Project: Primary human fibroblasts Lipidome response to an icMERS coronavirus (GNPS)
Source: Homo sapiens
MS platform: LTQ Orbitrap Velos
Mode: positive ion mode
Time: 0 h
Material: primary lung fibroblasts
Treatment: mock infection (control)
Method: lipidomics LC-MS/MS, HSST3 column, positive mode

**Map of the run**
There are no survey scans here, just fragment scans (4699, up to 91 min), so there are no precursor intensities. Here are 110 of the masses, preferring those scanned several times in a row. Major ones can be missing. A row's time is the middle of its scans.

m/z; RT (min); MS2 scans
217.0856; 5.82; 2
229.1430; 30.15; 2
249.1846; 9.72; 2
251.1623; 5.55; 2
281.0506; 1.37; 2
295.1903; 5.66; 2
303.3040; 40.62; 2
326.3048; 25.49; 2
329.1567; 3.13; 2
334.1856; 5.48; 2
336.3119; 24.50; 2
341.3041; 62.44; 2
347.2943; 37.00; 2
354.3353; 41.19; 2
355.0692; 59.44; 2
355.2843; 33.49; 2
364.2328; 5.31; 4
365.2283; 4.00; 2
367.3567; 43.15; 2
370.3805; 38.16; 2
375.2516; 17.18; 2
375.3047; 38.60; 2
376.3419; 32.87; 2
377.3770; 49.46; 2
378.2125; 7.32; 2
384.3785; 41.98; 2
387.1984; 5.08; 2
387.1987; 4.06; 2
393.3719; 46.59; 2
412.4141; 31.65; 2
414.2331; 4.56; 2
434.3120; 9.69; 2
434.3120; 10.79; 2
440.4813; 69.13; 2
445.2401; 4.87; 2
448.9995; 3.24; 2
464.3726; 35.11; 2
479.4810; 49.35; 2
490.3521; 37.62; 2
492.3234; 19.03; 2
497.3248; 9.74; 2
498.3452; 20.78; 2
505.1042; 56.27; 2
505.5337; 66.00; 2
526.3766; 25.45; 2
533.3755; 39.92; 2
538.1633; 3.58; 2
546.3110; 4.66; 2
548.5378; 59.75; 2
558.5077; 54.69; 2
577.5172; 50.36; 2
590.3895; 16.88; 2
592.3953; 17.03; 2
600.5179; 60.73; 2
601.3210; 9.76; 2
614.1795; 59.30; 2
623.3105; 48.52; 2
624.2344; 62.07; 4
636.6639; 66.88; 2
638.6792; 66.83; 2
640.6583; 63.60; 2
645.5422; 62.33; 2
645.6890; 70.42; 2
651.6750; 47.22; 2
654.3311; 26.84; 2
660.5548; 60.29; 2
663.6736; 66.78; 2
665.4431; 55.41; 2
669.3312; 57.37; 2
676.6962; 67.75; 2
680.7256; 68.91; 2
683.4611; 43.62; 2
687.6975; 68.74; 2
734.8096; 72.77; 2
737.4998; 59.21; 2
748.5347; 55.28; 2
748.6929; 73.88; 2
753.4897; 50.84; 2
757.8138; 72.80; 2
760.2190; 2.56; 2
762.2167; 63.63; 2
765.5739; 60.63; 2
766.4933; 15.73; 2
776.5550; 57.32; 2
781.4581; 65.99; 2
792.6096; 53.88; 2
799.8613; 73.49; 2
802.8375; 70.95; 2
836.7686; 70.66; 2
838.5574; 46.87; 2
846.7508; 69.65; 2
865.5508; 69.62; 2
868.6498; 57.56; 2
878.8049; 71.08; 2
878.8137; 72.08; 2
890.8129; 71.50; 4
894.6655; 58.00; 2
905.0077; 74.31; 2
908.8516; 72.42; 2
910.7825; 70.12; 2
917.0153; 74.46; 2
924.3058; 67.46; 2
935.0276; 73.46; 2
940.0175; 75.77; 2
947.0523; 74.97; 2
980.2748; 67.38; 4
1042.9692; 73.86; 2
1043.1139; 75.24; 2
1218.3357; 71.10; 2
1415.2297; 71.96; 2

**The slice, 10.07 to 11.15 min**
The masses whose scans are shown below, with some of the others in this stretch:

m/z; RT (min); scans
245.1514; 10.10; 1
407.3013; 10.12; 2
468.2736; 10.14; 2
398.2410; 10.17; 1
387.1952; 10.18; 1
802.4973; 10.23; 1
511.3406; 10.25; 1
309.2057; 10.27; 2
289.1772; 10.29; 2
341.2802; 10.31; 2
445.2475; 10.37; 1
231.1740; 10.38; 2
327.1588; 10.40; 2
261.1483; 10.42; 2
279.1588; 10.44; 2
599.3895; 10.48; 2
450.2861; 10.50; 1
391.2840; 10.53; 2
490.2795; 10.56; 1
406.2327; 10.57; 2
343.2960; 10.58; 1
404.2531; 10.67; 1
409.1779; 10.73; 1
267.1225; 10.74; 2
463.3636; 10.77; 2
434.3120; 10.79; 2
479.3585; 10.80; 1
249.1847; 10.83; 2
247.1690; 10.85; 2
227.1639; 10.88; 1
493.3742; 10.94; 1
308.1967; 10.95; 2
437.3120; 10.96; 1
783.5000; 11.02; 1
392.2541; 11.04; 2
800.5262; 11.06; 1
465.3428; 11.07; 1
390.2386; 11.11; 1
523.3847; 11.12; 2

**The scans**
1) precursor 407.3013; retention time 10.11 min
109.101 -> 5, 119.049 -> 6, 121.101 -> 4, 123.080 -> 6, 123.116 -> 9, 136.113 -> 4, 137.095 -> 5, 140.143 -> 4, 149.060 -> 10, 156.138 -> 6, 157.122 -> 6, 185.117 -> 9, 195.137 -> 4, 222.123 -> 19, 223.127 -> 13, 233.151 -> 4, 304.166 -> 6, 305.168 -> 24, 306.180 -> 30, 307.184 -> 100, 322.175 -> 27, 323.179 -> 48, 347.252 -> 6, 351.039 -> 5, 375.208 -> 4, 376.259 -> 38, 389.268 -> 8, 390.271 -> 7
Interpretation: Neutral losses: CH5N to 376.259. Fragments with one fitting formula: 123.116 C9H15+, 109.101 C8H13+. No formula scored well. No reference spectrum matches.

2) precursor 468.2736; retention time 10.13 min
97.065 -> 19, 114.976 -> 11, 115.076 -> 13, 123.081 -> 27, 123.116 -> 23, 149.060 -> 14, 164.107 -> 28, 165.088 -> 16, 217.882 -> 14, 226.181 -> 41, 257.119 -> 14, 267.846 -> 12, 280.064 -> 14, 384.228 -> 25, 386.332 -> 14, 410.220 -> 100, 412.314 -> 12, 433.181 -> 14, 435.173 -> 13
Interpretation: Fragments with one fitting formula: 123.116 C9H15+, 123.081 C8H11O+, 115.076 C6H11O2+. No formula scored well. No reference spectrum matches.

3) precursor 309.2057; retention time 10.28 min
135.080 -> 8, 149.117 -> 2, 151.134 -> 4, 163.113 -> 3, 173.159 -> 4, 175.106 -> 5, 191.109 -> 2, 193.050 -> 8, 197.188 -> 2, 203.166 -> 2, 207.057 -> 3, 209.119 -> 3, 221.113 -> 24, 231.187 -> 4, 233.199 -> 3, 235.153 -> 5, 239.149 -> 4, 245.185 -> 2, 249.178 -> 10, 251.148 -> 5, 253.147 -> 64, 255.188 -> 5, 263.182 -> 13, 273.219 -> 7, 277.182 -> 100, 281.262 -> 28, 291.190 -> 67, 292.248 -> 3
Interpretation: Best ion formula, uncertain: C18H29O4+. Much of the strong signal is not assigned to this ion.

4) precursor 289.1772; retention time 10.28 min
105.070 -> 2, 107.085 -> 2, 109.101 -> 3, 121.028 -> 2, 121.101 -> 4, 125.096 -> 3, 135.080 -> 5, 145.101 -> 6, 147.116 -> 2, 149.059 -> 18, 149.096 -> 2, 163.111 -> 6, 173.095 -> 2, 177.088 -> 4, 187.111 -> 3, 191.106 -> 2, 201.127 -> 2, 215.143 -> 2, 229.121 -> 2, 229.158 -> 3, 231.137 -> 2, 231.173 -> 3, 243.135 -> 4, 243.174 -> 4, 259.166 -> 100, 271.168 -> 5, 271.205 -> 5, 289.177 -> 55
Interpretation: Neutral losses: CH2O to 259.166. Fragments with one fitting formula: 145.101 C11H13+. No formula scored well. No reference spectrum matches.

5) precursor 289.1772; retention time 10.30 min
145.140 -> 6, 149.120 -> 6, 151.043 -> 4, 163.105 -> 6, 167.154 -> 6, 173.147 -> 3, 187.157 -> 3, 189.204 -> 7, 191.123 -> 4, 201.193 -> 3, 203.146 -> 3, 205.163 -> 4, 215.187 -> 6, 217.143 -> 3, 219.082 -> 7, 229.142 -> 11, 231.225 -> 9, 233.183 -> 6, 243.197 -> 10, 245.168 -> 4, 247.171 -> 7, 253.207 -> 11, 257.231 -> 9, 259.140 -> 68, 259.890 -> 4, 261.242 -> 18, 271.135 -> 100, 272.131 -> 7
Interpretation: Best ion formula, uncertain: C18H25O3+. This scan alone may not settle the call. Much of the strong signal is not assigned to this ion.

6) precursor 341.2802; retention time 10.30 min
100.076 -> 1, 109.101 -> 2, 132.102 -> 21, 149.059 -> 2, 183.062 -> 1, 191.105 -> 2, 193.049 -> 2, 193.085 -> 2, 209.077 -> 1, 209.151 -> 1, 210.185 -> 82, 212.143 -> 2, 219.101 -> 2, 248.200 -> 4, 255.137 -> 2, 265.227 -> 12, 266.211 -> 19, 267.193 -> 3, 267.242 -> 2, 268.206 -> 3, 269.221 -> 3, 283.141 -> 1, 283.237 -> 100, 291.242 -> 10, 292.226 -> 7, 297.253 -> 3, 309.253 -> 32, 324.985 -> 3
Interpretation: Neutral losses: CH4O to 309.253. Ranked ion formulas (unconfirmed): C19H37N2O3+ 0.27. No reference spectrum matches.

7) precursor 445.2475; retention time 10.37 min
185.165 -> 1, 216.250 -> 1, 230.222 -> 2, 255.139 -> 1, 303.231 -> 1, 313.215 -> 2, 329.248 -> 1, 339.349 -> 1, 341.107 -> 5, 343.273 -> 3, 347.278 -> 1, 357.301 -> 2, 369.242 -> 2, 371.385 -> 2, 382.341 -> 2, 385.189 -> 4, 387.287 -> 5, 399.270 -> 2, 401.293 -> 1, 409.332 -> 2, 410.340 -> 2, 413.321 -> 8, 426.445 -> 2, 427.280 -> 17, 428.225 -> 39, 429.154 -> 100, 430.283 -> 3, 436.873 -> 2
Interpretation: Best ion formula, uncertain: C28H33N2O3+. Much of the strong signal is not assigned to this ion.

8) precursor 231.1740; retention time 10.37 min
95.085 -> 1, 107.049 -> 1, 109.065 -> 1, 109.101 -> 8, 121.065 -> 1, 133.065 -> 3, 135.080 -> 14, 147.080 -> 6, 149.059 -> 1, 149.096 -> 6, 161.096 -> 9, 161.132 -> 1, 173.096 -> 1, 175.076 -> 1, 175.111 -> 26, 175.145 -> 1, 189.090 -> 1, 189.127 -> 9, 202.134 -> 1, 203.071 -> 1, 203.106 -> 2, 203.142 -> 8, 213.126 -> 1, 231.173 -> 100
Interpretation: Ion formula C16H23O+; adduct and structure open. Confidence 0.99.
Peak assignments:
  m/z 231.173 C16H23O+ precursor
  m/z 203.142 C14H19O+ (C2H4 lost)
  m/z 189.127 C13H17O+ (C3H6 lost)
  m/z 175.111 C12H15O+ (C4H8 lost)
  m/z 161.096 C11H13O+ (C5H10 lost)
  m/z 149.096 C10H13O+ (C6H10 lost)
  m/z 147.080 C10H11O+ (C6H12 lost)
  m/z 135.080 C9H11O+ (C7H12 lost)
  m/z 133.065 C9H9O+ (C7H14 lost)
  m/z 109.101 C8H13+
  m/z 107.049 C7H7O+

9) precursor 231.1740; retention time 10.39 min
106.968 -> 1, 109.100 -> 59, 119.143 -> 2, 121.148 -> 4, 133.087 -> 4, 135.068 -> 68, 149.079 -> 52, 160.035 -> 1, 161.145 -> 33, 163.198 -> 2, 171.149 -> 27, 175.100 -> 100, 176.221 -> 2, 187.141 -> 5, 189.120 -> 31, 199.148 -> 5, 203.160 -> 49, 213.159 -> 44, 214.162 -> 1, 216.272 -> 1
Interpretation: Ion formula C16H23O+; adduct and structure open. This scan alone may not settle the call. Much of the strong signal is not assigned to this ion.

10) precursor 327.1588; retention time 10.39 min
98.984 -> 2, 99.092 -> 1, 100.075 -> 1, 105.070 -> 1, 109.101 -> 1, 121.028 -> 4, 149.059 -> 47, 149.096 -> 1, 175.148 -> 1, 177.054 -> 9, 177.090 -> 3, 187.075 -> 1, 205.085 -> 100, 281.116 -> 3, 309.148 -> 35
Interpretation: Ion formula C20H23O4+; adduct and structure open. Confidence 1.00. Class: Organooxygen compounds.
Peak assignments:
  m/z 309.148 C20H21O3+ (H2O lost)
  m/z 205.085 C12H13O3+
  m/z 177.054 C10H9O3+
  m/z 149.059 C9H9O2+

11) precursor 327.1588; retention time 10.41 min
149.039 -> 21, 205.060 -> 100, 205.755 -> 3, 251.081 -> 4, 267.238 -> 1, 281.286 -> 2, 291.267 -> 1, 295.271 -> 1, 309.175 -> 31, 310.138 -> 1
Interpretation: Ion formula C20H23O4+; adduct and structure open. This scan alone may not settle the call. Much of the strong signal is not assigned to this ion.

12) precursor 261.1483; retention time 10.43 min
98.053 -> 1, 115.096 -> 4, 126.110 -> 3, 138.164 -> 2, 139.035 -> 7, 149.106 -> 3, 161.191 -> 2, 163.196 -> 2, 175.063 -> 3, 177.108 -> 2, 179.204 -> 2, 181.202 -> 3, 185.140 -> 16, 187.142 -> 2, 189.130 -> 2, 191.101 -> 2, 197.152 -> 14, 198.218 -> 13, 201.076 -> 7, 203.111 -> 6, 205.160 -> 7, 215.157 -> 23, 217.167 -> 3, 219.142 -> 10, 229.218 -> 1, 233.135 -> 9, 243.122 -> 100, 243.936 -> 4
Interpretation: Ion formula C16H21O3+; adduct and structure open. This scan alone may not settle the call. Much of the strong signal is not assigned to this ion.

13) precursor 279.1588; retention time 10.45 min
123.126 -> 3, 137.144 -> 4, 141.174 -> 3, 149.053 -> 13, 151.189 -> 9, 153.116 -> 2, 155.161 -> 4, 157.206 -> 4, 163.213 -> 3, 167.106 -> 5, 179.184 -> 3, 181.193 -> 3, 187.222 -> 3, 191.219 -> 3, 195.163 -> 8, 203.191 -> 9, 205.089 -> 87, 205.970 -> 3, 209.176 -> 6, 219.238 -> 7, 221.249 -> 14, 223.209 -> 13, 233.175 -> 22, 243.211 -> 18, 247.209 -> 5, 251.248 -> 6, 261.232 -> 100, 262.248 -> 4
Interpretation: Ion formula C16H23O4+; adduct and structure open. This scan alone may not settle the call. Much of the strong signal is not assigned to this ion.

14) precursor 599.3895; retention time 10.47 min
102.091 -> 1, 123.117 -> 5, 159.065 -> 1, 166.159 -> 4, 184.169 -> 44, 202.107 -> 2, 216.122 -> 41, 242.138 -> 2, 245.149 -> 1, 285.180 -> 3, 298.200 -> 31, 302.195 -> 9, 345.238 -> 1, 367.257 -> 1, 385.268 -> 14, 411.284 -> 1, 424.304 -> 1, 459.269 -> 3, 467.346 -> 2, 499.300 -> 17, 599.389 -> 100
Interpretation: Fragments with one fitting formula: 166.159 C11H20N+, 123.117 C9H15+. Ranked ion formulas (unconfirmed): C31H55N2O9+ 0.08. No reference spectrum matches.

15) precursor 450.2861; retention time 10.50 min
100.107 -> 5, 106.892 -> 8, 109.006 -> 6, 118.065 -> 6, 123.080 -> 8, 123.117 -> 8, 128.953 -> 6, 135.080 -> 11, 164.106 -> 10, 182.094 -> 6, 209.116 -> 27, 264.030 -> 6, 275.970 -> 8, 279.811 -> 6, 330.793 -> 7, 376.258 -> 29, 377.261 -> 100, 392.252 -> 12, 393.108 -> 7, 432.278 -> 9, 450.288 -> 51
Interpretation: Fragments with one fitting formula: 123.117 C9H15+, 118.065 C8H8N+. No formula scored well. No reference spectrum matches.

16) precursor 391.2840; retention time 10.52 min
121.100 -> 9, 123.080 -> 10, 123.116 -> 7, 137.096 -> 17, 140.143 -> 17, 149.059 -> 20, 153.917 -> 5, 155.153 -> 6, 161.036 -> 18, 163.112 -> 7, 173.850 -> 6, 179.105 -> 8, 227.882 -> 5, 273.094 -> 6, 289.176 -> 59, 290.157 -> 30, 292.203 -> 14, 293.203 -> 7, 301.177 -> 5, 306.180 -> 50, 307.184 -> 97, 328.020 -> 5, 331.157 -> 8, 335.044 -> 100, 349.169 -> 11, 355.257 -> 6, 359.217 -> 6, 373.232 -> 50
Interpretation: Best ion formula, uncertain: C24H39O4+. This scan alone may not settle the call.

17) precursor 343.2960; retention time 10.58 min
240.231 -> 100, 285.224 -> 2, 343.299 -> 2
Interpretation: Ion formula C19H39N2O3+; adduct and structure open. Confidence 0.92.
Peak assignments:
  m/z 240.231 C15H30NO+

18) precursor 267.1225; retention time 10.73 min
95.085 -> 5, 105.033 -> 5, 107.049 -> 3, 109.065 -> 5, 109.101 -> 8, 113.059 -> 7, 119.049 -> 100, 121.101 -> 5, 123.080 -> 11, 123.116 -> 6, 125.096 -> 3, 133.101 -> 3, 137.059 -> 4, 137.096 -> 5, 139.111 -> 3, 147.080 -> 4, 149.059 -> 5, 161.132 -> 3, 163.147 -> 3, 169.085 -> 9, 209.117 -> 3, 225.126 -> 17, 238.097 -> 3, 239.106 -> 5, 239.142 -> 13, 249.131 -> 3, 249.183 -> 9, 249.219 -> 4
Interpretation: Ion C14H19O5+, likely [M+H]+ of C14H18O5; structure open. Confidence 0.78.
Peak assignments:
  m/z 169.085 C9H13O3+ (C5H6O2 lost)
  m/z 149.059 C9H9O2+
  m/z 137.096 C9H13O+
  m/z 123.116 C9H15+
  m/z 123.080 C8H11O+
  m/z 121.101 C9H13+
  m/z 119.049 C8H7O+
  m/z 113.059 C6H9O2+
  m/z 109.101 C8H13+
  m/z 109.065 C7H9O+
  m/z 105.033 C7H5O+
  m/z 95.085 C7H11+

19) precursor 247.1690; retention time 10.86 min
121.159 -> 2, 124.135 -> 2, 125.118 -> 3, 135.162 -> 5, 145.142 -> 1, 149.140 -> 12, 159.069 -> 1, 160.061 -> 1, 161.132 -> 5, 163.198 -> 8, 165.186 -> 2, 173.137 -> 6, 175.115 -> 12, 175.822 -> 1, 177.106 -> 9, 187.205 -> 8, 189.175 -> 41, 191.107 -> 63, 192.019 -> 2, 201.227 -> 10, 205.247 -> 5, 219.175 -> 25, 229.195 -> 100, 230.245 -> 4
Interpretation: Ion formula C16H23O2+; adduct and structure open. This scan alone may not settle the call. Much of the strong signal is not assigned to this ion.

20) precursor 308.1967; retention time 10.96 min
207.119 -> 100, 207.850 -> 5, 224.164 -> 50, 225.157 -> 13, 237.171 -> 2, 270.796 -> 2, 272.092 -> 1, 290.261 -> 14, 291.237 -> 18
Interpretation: Best ion formula, uncertain: C16H26N3O3+. This scan alone may not settle the call. Much of the strong signal is not assigned to this ion.

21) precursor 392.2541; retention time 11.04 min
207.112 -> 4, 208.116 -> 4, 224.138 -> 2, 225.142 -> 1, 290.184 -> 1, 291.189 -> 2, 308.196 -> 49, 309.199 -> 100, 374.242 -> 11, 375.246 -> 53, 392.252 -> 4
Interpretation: Ion formula C21H34N3O4+; adduct and structure open. This scan alone may not settle the call.

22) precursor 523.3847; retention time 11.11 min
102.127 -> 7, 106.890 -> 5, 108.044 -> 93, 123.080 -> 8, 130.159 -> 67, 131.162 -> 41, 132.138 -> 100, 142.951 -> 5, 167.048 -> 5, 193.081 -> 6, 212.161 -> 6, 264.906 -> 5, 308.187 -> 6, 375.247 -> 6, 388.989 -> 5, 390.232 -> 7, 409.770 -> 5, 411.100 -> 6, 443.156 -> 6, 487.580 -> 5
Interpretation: Fragments with one fitting formula: 132.138 C7H18NO+, 130.159 C8H20N+, 102.127 C6H16N+. No formula scored well. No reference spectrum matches.

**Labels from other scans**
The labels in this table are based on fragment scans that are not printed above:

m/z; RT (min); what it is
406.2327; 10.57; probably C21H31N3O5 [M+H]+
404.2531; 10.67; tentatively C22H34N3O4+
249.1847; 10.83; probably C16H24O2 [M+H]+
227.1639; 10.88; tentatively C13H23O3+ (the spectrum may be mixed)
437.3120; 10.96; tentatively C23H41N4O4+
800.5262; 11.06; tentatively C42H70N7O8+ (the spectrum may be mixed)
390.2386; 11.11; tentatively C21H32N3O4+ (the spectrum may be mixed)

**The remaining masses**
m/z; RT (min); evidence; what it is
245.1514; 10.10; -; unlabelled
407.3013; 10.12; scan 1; unlabelled
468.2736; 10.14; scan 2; unlabelled
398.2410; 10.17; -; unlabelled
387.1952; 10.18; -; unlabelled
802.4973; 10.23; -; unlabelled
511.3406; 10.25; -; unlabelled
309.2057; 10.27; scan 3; tentatively C18H29O4+ (the spectrum may be mixed)
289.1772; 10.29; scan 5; tentatively C18H25O3+ (the spectrum may be mixed)
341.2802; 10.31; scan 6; unlabelled
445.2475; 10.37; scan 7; tentatively C28H33N2O3+ (the spectrum may be mixed)
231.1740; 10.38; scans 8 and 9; C16H23O+
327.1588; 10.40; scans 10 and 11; C20H23O4+
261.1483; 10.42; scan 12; probably C16H21O3+ (the spectrum may be mixed)
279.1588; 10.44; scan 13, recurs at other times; probably C16H23O4+ (the spectrum may be mixed) (perhaps background, or a peak's tail)
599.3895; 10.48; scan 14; unlabelled
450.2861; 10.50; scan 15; unlabelled
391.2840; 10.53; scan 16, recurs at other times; tentatively C24H39O4+ (perhaps background, or a peak's tail)
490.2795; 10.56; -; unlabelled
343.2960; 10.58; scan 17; C19H39N2O3+
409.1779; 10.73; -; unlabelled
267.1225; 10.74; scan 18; probably C14H18O5 [M+H]+
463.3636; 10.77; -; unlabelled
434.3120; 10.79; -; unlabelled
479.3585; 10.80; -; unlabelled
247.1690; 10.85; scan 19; probably C16H23O2+ (the spectrum may be mixed)
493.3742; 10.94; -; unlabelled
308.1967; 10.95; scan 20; tentatively C16H26N3O3+ (the spectrum may be mixed)
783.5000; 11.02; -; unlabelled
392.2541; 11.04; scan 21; probably C21H34N3O4+
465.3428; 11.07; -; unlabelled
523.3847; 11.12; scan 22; unlabelled